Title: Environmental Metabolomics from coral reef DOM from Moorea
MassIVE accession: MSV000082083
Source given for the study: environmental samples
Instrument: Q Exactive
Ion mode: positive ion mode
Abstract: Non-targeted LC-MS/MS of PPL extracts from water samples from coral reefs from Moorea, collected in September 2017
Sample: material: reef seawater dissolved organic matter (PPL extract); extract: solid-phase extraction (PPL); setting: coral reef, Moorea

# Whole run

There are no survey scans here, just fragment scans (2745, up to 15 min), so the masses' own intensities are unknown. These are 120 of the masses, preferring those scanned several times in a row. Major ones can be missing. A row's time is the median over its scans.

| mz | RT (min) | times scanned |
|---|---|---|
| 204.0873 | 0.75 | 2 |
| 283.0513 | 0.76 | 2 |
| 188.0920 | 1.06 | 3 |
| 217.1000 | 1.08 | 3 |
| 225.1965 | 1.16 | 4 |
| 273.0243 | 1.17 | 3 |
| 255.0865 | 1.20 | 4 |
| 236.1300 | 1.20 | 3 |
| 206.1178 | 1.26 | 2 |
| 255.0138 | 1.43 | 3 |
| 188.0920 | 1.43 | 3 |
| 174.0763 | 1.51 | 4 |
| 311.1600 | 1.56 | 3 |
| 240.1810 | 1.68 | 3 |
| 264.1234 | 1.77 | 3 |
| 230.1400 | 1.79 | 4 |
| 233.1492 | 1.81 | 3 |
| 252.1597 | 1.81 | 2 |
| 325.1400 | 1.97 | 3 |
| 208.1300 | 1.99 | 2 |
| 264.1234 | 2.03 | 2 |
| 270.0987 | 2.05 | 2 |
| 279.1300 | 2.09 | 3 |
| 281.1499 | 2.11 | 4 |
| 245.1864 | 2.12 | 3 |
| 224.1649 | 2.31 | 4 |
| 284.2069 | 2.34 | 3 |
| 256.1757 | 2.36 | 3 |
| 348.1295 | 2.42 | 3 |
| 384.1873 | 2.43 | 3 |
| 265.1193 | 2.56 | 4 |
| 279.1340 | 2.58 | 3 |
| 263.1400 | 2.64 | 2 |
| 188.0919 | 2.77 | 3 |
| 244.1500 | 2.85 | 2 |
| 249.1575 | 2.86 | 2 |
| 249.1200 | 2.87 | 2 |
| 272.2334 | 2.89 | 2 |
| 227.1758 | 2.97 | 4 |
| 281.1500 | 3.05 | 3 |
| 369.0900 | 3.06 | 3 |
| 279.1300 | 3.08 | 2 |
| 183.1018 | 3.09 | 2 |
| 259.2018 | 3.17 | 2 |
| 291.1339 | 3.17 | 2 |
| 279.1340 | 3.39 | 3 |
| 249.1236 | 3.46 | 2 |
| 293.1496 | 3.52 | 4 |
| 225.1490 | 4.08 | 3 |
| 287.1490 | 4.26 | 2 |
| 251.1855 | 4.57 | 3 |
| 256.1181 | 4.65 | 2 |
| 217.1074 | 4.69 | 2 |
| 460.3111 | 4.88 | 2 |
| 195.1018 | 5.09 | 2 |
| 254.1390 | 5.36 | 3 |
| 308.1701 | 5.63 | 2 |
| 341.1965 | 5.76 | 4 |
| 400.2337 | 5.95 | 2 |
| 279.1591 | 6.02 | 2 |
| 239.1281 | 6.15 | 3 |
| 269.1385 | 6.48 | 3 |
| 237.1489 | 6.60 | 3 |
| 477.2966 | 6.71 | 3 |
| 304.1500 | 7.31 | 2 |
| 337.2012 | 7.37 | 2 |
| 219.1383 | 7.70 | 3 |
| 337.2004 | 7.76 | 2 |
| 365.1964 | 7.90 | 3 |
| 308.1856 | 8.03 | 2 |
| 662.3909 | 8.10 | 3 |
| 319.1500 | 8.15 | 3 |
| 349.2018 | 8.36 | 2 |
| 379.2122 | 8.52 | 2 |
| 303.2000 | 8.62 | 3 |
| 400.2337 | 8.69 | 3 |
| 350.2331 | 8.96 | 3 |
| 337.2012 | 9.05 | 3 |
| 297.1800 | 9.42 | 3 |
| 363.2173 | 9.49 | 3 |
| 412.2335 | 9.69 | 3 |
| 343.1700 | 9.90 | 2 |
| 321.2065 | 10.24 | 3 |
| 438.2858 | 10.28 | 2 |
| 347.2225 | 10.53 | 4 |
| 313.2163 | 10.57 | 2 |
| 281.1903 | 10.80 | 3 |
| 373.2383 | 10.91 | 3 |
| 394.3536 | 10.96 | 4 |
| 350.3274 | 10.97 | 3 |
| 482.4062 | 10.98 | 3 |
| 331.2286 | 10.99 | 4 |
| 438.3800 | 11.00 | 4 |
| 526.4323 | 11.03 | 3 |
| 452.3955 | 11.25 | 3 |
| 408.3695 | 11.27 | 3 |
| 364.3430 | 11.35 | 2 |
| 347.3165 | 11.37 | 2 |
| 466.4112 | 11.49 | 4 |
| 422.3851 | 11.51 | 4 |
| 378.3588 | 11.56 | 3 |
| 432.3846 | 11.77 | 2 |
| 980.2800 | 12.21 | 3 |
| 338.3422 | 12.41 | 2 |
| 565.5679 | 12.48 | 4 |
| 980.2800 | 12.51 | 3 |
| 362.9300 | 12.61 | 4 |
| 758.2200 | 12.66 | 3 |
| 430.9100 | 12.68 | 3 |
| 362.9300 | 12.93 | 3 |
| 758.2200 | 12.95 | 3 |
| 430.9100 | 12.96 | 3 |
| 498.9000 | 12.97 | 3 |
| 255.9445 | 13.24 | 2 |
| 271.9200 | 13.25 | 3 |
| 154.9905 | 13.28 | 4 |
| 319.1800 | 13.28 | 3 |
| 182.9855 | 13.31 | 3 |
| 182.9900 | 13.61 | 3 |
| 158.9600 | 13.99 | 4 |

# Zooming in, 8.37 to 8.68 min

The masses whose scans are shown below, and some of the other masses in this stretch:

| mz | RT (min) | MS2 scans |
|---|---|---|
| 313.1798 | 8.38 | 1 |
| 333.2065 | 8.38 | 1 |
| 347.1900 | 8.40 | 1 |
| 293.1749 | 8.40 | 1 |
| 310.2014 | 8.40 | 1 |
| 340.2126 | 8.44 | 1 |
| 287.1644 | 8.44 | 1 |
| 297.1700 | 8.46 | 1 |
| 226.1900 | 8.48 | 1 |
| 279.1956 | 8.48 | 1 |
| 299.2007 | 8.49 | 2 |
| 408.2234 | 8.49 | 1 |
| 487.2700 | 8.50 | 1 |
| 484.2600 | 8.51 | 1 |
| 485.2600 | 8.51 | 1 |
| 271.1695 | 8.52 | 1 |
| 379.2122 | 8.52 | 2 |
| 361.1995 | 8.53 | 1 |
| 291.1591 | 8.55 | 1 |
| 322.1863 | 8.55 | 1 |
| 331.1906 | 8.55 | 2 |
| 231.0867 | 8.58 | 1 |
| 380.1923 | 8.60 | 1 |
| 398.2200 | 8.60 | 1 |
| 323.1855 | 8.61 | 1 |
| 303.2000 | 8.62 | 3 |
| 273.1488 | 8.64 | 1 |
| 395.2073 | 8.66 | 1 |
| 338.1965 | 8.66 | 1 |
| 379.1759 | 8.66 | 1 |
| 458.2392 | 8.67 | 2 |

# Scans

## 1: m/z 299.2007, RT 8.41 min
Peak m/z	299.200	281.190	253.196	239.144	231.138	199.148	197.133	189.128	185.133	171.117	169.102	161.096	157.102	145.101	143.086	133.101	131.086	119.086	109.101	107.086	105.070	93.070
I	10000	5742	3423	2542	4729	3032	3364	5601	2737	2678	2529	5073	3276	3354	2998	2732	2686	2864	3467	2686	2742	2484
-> Composition C20H27O2+; not identified further. Confidence 1.00.
Annotated peaks: 93.070 C7H9+; 105.070 C8H9+; 107.086 C8H11+; 109.101 C8H13+; 119.086 C9H11+; 133.101 C10H13+; 143.086 C11H11+; 157.102 C12H13+; 161.096 C11H13O+; 169.102 C13H13+; 171.117 C13H15+; 185.133 C14H17+; 189.128 C13H17O+; 197.133 C15H17+; 199.148 C15H19+; 231.138 C15H19O2+ (C5H8 lost); 239.144 C17H19O+ (C3H8O lost); 253.196 C19H25+ (CH2O2 lost); 281.190 C20H25O+ (H2O lost); 299.200 C20H27O2+ (precursor)

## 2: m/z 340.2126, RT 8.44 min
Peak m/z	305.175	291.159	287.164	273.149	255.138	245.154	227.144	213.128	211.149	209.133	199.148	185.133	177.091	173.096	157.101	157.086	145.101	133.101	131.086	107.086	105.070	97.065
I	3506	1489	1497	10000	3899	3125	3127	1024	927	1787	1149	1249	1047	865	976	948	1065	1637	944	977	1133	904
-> Composition C18H30NO5+; not identified further. Confidence 1.00.
Annotated peaks: 97.065 C6H9O+; 105.070 C8H9+; 107.086 C8H11+; 133.101 C10H13+; 157.086 C8H13O3+; 157.101 C12H13+; 173.096 C12H13O+; 177.091 C11H13O2+; 185.133 C14H17+; 199.148 C15H19+; 209.133 C16H17+; 211.149 C16H19+; 213.128 C15H17O+; 227.144 C16H19O+; 245.154 C16H21O2+; 255.138 C17H19O2+; 273.149 C17H21O3+; 287.164 C18H23O3+ (2 H2O + NH3 lost); 291.159 C17H23O4+; 305.175 C18H25O4+ (H2O + NH3 lost)

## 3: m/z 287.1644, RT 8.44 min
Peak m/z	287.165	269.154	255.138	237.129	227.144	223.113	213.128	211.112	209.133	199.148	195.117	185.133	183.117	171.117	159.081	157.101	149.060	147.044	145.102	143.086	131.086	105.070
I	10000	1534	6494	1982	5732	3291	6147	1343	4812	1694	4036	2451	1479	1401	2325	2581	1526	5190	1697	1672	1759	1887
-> Composition C18H23O3+; not identified further. Confidence 1.00.
Annotated peaks: 105.070 C8H9+; 143.086 C11H11+; 147.044 C9H7O2+; 149.060 C9H9O2+; 157.101 C12H13+; 159.081 C11H11O+; 171.117 C13H15+; 183.117 C14H15+; 185.133 C14H17+; 195.117 C15H15+ (C3H8O3 lost); 199.148 C15H19+ (C3H4O3 lost); 209.133 C16H17+ (C2H6O3 lost); 211.112 C15H15O+ (C3H8O2 lost); 213.128 C15H17O+ (C3H6O2 lost); 223.113 C16H15O+; 227.144 C16H19O+ (C2H4O2 lost); 237.129 C17H17O+; 255.138 C17H19O2+ (CH4O lost); 269.154 C18H21O2+ (H2O lost); 287.165 C18H23O3+ (precursor)

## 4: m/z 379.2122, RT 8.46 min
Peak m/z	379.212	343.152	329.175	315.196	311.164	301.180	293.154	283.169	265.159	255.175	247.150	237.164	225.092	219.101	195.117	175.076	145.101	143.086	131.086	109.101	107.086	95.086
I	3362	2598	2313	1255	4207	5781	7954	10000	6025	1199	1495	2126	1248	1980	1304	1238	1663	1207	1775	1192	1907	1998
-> Likely formula C21H30O6 ([M+H]+, ion C21H31O6+). Confidence 0.87.
Annotated peaks: 95.086 C7H11+; 107.086 C8H11+; 109.101 C8H13+; 143.086 C11H11+; 175.076 C11H11O2+; 195.117 C15H15+; 219.101 C13H15O3+; 237.164 C18H21+; 255.175 C18H23O+; 265.159 C19H21O+; 283.169 C19H23O2+; 293.154 C20H21O2+; 301.180 C19H25O3+ (C2H6O3 lost); 311.164 C20H23O3+; 315.196 C20H27O3+ (CH2O2 + H2O lost); 329.175 C20H25O4+; 379.212 C21H31O6+ (precursor)

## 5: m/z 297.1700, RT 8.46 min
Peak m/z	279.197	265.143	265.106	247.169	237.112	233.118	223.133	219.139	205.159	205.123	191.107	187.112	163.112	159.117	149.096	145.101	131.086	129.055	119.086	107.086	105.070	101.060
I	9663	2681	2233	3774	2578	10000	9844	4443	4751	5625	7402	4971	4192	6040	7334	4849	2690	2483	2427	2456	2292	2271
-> Likely formula C16H24O5 ([M+H]+, ion C16H25O5+). Confidence 0.84.
Annotated peaks: 101.060 C5H9O2+; 105.070 C8H9+; 107.086 C8H11+; 119.086 C9H11+; 129.055 C6H9O3+; 149.096 C10H13O+; 159.117 C12H15+; 163.112 C11H15O+; 187.112 C13H15O+; 191.107 C12H15O2+; 205.123 C13H17O2+ (C3H8O3 lost); 205.159 C14H21O+ (C2H4O4 lost); 219.139 C14H19O2+ (C2H6O3 lost); 223.133 C13H19O3+ (C3H6O2 lost); 233.118 C14H17O3+; 237.112 C13H17O4+ (C3H8O lost)

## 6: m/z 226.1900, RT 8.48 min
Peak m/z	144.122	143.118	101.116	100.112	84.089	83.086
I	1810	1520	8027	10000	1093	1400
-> By mass alone: 143.118 C7H15N2O+, 100.112 C6H14N+, 83.086 C6H11+.

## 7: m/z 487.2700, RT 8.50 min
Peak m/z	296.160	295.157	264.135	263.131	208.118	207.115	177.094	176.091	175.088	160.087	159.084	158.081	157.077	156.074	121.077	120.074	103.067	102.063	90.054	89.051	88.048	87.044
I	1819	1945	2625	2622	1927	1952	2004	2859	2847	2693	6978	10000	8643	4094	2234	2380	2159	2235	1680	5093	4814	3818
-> By mass alone: 87.044 C4H7O2+.

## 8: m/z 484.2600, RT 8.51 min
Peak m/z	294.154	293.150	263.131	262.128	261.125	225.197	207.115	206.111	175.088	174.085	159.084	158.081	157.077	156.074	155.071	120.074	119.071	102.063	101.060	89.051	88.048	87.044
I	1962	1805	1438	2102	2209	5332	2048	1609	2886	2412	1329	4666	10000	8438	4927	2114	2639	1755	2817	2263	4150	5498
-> By mass alone: 155.071 C8H11O3+, 119.071 C5H11O3+, 101.060 C5H9O2+, 87.044 C4H7O2+.

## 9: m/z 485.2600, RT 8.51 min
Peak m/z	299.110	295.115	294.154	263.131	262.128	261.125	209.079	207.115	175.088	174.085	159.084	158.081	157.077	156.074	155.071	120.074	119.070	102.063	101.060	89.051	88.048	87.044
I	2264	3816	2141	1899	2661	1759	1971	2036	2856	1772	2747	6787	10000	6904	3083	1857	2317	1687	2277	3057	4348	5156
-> By mass alone: 155.071 C8H11O3+, 119.070 C5H11O3+, 101.060 C5H9O2+, 87.044 C4H7O2+.

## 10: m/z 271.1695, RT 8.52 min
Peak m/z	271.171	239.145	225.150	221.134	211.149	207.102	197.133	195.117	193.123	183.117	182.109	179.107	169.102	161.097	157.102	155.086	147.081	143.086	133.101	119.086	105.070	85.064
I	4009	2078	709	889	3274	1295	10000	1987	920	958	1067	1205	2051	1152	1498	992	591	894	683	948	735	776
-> Composition C18H23O2+; not identified further. Confidence 1.00.
Annotated peaks: 85.064 C5H9O+; 105.070 C8H9+; 119.086 C9H11+; 133.101 C10H13+; 143.086 C11H11+; 147.081 C10H11O+; 155.086 C12H11+; 157.102 C12H13+; 161.097 C11H13O+; 169.102 C13H13+; 179.107 C11H15O2+ (C7H8 lost); 182.109 C14H14+•; 183.117 C14H15+ (C4H8O2 lost); 193.123 C12H17O2+ (C6H6 lost); 195.117 C15H15+ (C3H8O2 lost); 197.133 C15H17+ (C3H6O2 lost); 211.149 C16H19+ (C2H4O2 lost); 221.134 C17H17+; 271.171 C18H23O2+ (precursor)

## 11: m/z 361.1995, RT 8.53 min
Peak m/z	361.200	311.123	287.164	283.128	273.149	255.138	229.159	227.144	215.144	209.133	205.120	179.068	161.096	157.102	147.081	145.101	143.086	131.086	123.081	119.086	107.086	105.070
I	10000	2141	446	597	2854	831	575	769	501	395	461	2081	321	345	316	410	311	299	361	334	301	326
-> Best ion formula, uncertain: C19H30NaO5+. This ion alone may not settle the call. Confidence 0.62.
Annotated peaks: 105.070 C8H9+; 107.086 C8H11+; 119.086 C9H11+; 123.081 C8H11O+; 143.086 C11H11+; 147.081 C10H11O+; 157.102 C12H13+; 161.096 C11H13O+; 179.068 C8H12NaO3+; 205.120 C11H18NaO2+; 209.133 C16H17+; 215.144 C15H19O+; 227.144 C16H19O+; 229.159 C16H21O+; 255.138 C17H19O2+; 273.149 C17H21O3+; 287.164 C18H23O3+; 361.200 C19H30NaO5+ (precursor)

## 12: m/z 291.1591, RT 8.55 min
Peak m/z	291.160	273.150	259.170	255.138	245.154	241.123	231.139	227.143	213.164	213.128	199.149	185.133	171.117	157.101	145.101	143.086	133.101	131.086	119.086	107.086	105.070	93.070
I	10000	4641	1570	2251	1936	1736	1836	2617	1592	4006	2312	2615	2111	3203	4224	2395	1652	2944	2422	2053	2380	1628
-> Composition C17H23O4+; not identified further. Confidence 1.00.
Annotated peaks: 93.070 C7H9+; 105.070 C8H9+; 107.086 C8H11+; 119.086 C9H11+; 133.101 C10H13+; 143.086 C11H11+; 157.101 C12H13+; 171.117 C13H15+; 185.133 C14H17+; 199.149 C15H19+ (C2H4O4 lost); 213.128 C15H17O+ (C2H6O3 lost); 213.164 C16H21+ (CH2O4 lost); 227.143 C16H19O+ (CH2O2 + H2O lost); 231.139 C15H19O2+ (C2H4O2 lost); 241.123 C16H17O2+; 245.154 C16H21O2+ (CH2O2 lost); 255.138 C17H19O2+ (2 H2O lost); 273.150 C17H21O3+ (H2O lost); 291.160 C17H23O4+ (precursor)

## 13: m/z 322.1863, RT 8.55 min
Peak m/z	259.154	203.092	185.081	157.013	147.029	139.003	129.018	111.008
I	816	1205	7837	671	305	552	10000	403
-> [M+NH4]+ of C14H24O7; a weak lead is 1,3-Dibutyl citrate, CCCCOC(=O)CC(O)(CC(=O)OCCCC)C(=O)O or something close to it. Confidence 0.51. Class: Carboxylic acids and derivatives.
Chance of each structure for C14H24O7 [M+NH4]+: 0.28 1,3-Dibutyl citrate, CCCCOC(=O)CC(O)(CC(=O)OCCCC)C(=O)O; 0.09 5-butoxy-3-butoxycarbonyl-3-hydroxy-5-oxopentanoic acid, CCCCOC(=O)CC(O)(CC(=O)O)C(=O)OCCCC; 0.63 none of these
Annotated peaks: 111.008 C5H3O3+; 129.018 C5H5O4+; 157.013 C6H5O5+; 203.092 C9H15O5+; 259.154 C13H23O5+ (CH5NO2 lost)

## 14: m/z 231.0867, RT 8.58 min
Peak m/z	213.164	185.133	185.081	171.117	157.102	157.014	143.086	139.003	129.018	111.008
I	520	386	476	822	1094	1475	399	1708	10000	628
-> Best ion formula, uncertain: C10H15O6+. The call may need more than this one scan. Confidence 0.84.
Annotated peaks: 111.008 C5H3O3+; 129.018 C5H5O4+; 157.014 C6H5O5+ (C4H10O lost); 185.081 C9H13O4+ (CH2O2 lost)

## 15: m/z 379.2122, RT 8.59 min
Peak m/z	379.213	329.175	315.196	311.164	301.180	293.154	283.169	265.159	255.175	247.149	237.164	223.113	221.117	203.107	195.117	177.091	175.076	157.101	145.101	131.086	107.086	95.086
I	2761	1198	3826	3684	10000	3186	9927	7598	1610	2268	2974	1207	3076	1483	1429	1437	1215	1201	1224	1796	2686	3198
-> Likely formula C21H30O6 ([M+H]+, ion C21H31O6+). Confidence 0.87.
Annotated peaks: 95.086 C7H11+; 107.086 C8H11+; 157.101 C12H13+; 175.076 C11H11O2+; 177.091 C11H13O2+; 195.117 C15H15+; 203.107 C13H15O2+; 221.117 C13H17O3+; 237.164 C18H21+; 247.149 C19H19+; 255.175 C18H23O+; 265.159 C19H21O+; 283.169 C19H23O2+; 293.154 C20H21O2+; 301.180 C19H25O3+ (C2H6O3 lost); 311.164 C20H23O3+; 315.196 C20H27O3+ (CH2O2 + H2O lost); 329.175 C20H25O4+; 379.213 C21H31O6+ (precursor)

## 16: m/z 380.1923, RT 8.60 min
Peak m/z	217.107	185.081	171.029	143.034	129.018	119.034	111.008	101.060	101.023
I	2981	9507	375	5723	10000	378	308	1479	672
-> Likely formula C16H26O9 ([M+NH4]+, ion C16H30NO9+). Confidence 1.00. Class: Carboxylic acids and derivatives.
Annotated peaks: 101.023 C4H5O3+; 101.060 C5H9O2+; 129.018 C5H5O4+; 143.034 C6H7O4+; 185.081 C9H13O4+; 217.107 C10H17O5+

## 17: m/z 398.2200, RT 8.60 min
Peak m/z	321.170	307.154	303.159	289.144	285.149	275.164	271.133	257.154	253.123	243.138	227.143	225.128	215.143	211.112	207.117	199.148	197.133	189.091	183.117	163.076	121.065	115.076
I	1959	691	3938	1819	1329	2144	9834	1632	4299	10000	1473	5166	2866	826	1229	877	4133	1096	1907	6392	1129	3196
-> Likely calcium adduct ion: CaC16H38O8+. Confidence 0.59.

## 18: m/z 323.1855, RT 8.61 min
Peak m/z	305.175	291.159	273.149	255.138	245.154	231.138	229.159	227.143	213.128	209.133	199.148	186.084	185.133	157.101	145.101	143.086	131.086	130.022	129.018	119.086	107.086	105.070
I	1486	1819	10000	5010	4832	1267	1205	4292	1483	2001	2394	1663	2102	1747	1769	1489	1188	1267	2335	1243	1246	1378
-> Composition C18H27O5+; not identified further. Confidence 1.00.
Annotated peaks: 105.070 C8H9+; 107.086 C8H11+; 119.086 C9H11+; 129.018 C5H5O4+; 143.086 C11H11+; 157.101 C12H13+; 185.133 C14H17+; 199.148 C15H19+; 209.133 C16H17+; 213.128 C15H17O+; 227.143 C16H19O+; 229.159 C16H21O+ (C2H6O4 lost); 231.138 C15H19O2+ (C3H8O3 lost); 245.154 C16H21O2+ (C2H6O3 lost); 255.138 C17H19O2+; 273.149 C17H21O3+; 291.159 C17H23O4+ (CH4O lost); 305.175 C18H25O4+ (H2O lost)

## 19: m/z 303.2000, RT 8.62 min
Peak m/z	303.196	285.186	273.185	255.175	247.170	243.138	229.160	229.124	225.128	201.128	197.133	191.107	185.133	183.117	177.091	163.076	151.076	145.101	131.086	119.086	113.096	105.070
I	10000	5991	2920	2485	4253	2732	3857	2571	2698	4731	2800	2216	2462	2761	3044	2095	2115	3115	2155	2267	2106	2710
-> Likely calcium adduct ion: CaC18H31O+. Confidence 0.53.

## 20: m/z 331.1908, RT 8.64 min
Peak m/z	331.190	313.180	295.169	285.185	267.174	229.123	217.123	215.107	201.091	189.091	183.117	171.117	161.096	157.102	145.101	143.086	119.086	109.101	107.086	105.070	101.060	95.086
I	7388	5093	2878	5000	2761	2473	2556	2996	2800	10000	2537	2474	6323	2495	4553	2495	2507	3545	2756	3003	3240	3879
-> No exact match. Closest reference: 7-hydroxy-1,4a-dimethyl-9-oxo-7-propan-2-yl-2,3,4,4b,5,6,10,10a-octahydrophenanthrene-1-carboxylic acid, CC(C)C1(O)C=C2C(=O)CC3C(C)(C(=O)O)CCCC3(C)C2CC1 ([M+H-H2O]+ 317.2111), shifted by +13.9793 (+O -H2). That gives C20H27O4+. The formula is firmer than the structure.
Annotated peaks: 95.086 C7H11+; 105.070 C8H9+; 107.086 C8H11+; 109.101 C8H13+; 119.086 C9H11+; 143.086 C11H11+; 157.102 C12H13+; 161.096 C11H13O+; 171.117 C13H15+; 183.117 C14H15+; 189.091 C12H13O2+; 201.091 C13H13O2+; 215.107 C14H15O2+; 229.123 C15H17O2+; 267.174 C19H23O+ (CH2O2 + H2O lost); 285.185 C19H25O2+ (CH2O2 lost); 313.180 C20H25O3+ (H2O lost); 331.190 C20H27O4+ (precursor)

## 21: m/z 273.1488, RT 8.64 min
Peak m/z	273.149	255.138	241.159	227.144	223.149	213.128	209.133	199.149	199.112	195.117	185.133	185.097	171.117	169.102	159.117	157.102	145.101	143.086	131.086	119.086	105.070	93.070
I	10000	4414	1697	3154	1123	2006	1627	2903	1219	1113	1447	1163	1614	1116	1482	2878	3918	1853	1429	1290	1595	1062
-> Composition C17H21O3+; not identified further. Confidence 0.99.
Annotated peaks: 93.070 C7H9+; 105.070 C8H9+; 119.086 C9H11+; 143.086 C11H11+; 157.102 C12H13+; 159.117 C12H15+; 169.102 C13H13+; 171.117 C13H15+; 185.097 C13H13O+ (C4H8O2 lost); 185.133 C14H17+ (C3H4O3 lost); 195.117 C15H15+ (C2H6O3 lost); 199.112 C14H15O+ (C3H6O2 lost); 199.149 C15H19+ (C2H2O3 lost); 209.133 C16H17+ (CH2O2 + H2O lost); 213.128 C15H17O+ (C2H4O2 lost); 227.144 C16H19O+ (CH2O2 lost); 255.138 C17H19O2+ (H2O lost); 273.149 C17H21O3+ (precursor)

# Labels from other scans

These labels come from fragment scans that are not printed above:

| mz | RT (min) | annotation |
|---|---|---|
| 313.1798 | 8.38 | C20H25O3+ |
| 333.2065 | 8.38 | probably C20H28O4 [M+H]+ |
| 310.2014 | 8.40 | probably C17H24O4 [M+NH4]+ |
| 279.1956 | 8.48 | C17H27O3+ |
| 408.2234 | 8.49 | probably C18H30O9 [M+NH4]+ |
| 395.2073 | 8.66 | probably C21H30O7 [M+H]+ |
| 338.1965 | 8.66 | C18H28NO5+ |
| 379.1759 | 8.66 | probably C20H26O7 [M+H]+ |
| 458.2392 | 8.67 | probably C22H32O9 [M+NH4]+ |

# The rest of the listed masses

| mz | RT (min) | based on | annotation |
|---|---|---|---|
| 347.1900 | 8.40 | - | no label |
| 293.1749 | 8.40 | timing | probably [M+H]+ of the molecule that gives 310.2014 (C17H24O4) |
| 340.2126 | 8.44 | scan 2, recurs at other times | C18H30NO5+ (perhaps background, or a peak's tail) |
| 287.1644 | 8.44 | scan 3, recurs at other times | C18H23O3+ (perhaps background, or a peak's tail) |
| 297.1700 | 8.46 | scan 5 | probably C16H24O5 [M+H]+ |
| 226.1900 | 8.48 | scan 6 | no label |
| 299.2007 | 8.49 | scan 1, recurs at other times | C20H27O2+ (perhaps background, or a peak's tail) |
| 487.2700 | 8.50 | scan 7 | no label |
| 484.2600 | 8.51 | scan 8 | no label |
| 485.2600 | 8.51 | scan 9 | no label |
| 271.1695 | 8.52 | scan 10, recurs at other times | C18H23O2+ (perhaps background, or a peak's tail) |
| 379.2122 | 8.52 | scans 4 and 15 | probably C21H30O6 [M+H]+ |
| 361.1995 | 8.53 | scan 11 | tentatively C19H30NaO5+ |
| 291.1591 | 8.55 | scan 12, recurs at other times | C17H23O4+ (perhaps background, or a peak's tail) |
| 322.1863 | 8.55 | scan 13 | tentatively 1,3-Dibutyl citrate or an isomer, C14H24O7 [M+NH4]+, usually a lab contaminant |
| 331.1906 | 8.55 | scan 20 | C20H27O4+ |
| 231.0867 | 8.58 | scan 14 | tentatively C10H15O6+ |
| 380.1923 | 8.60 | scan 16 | probably C16H26O9 [M+NH4]+ |
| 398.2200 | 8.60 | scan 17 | probably a calcium adduct ion |
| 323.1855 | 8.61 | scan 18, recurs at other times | C18H27O5+ (perhaps background, or a peak's tail) |
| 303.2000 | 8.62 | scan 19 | probably a calcium adduct ion |
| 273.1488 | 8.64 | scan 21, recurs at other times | C17H21O3+ (perhaps background, or a peak's tail) |

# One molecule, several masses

- At 8.40 min, 2 masses probably come from one molecule, C17H24O4: 310.2014 [M+NH4]+ and 293.1749 [M+H]+.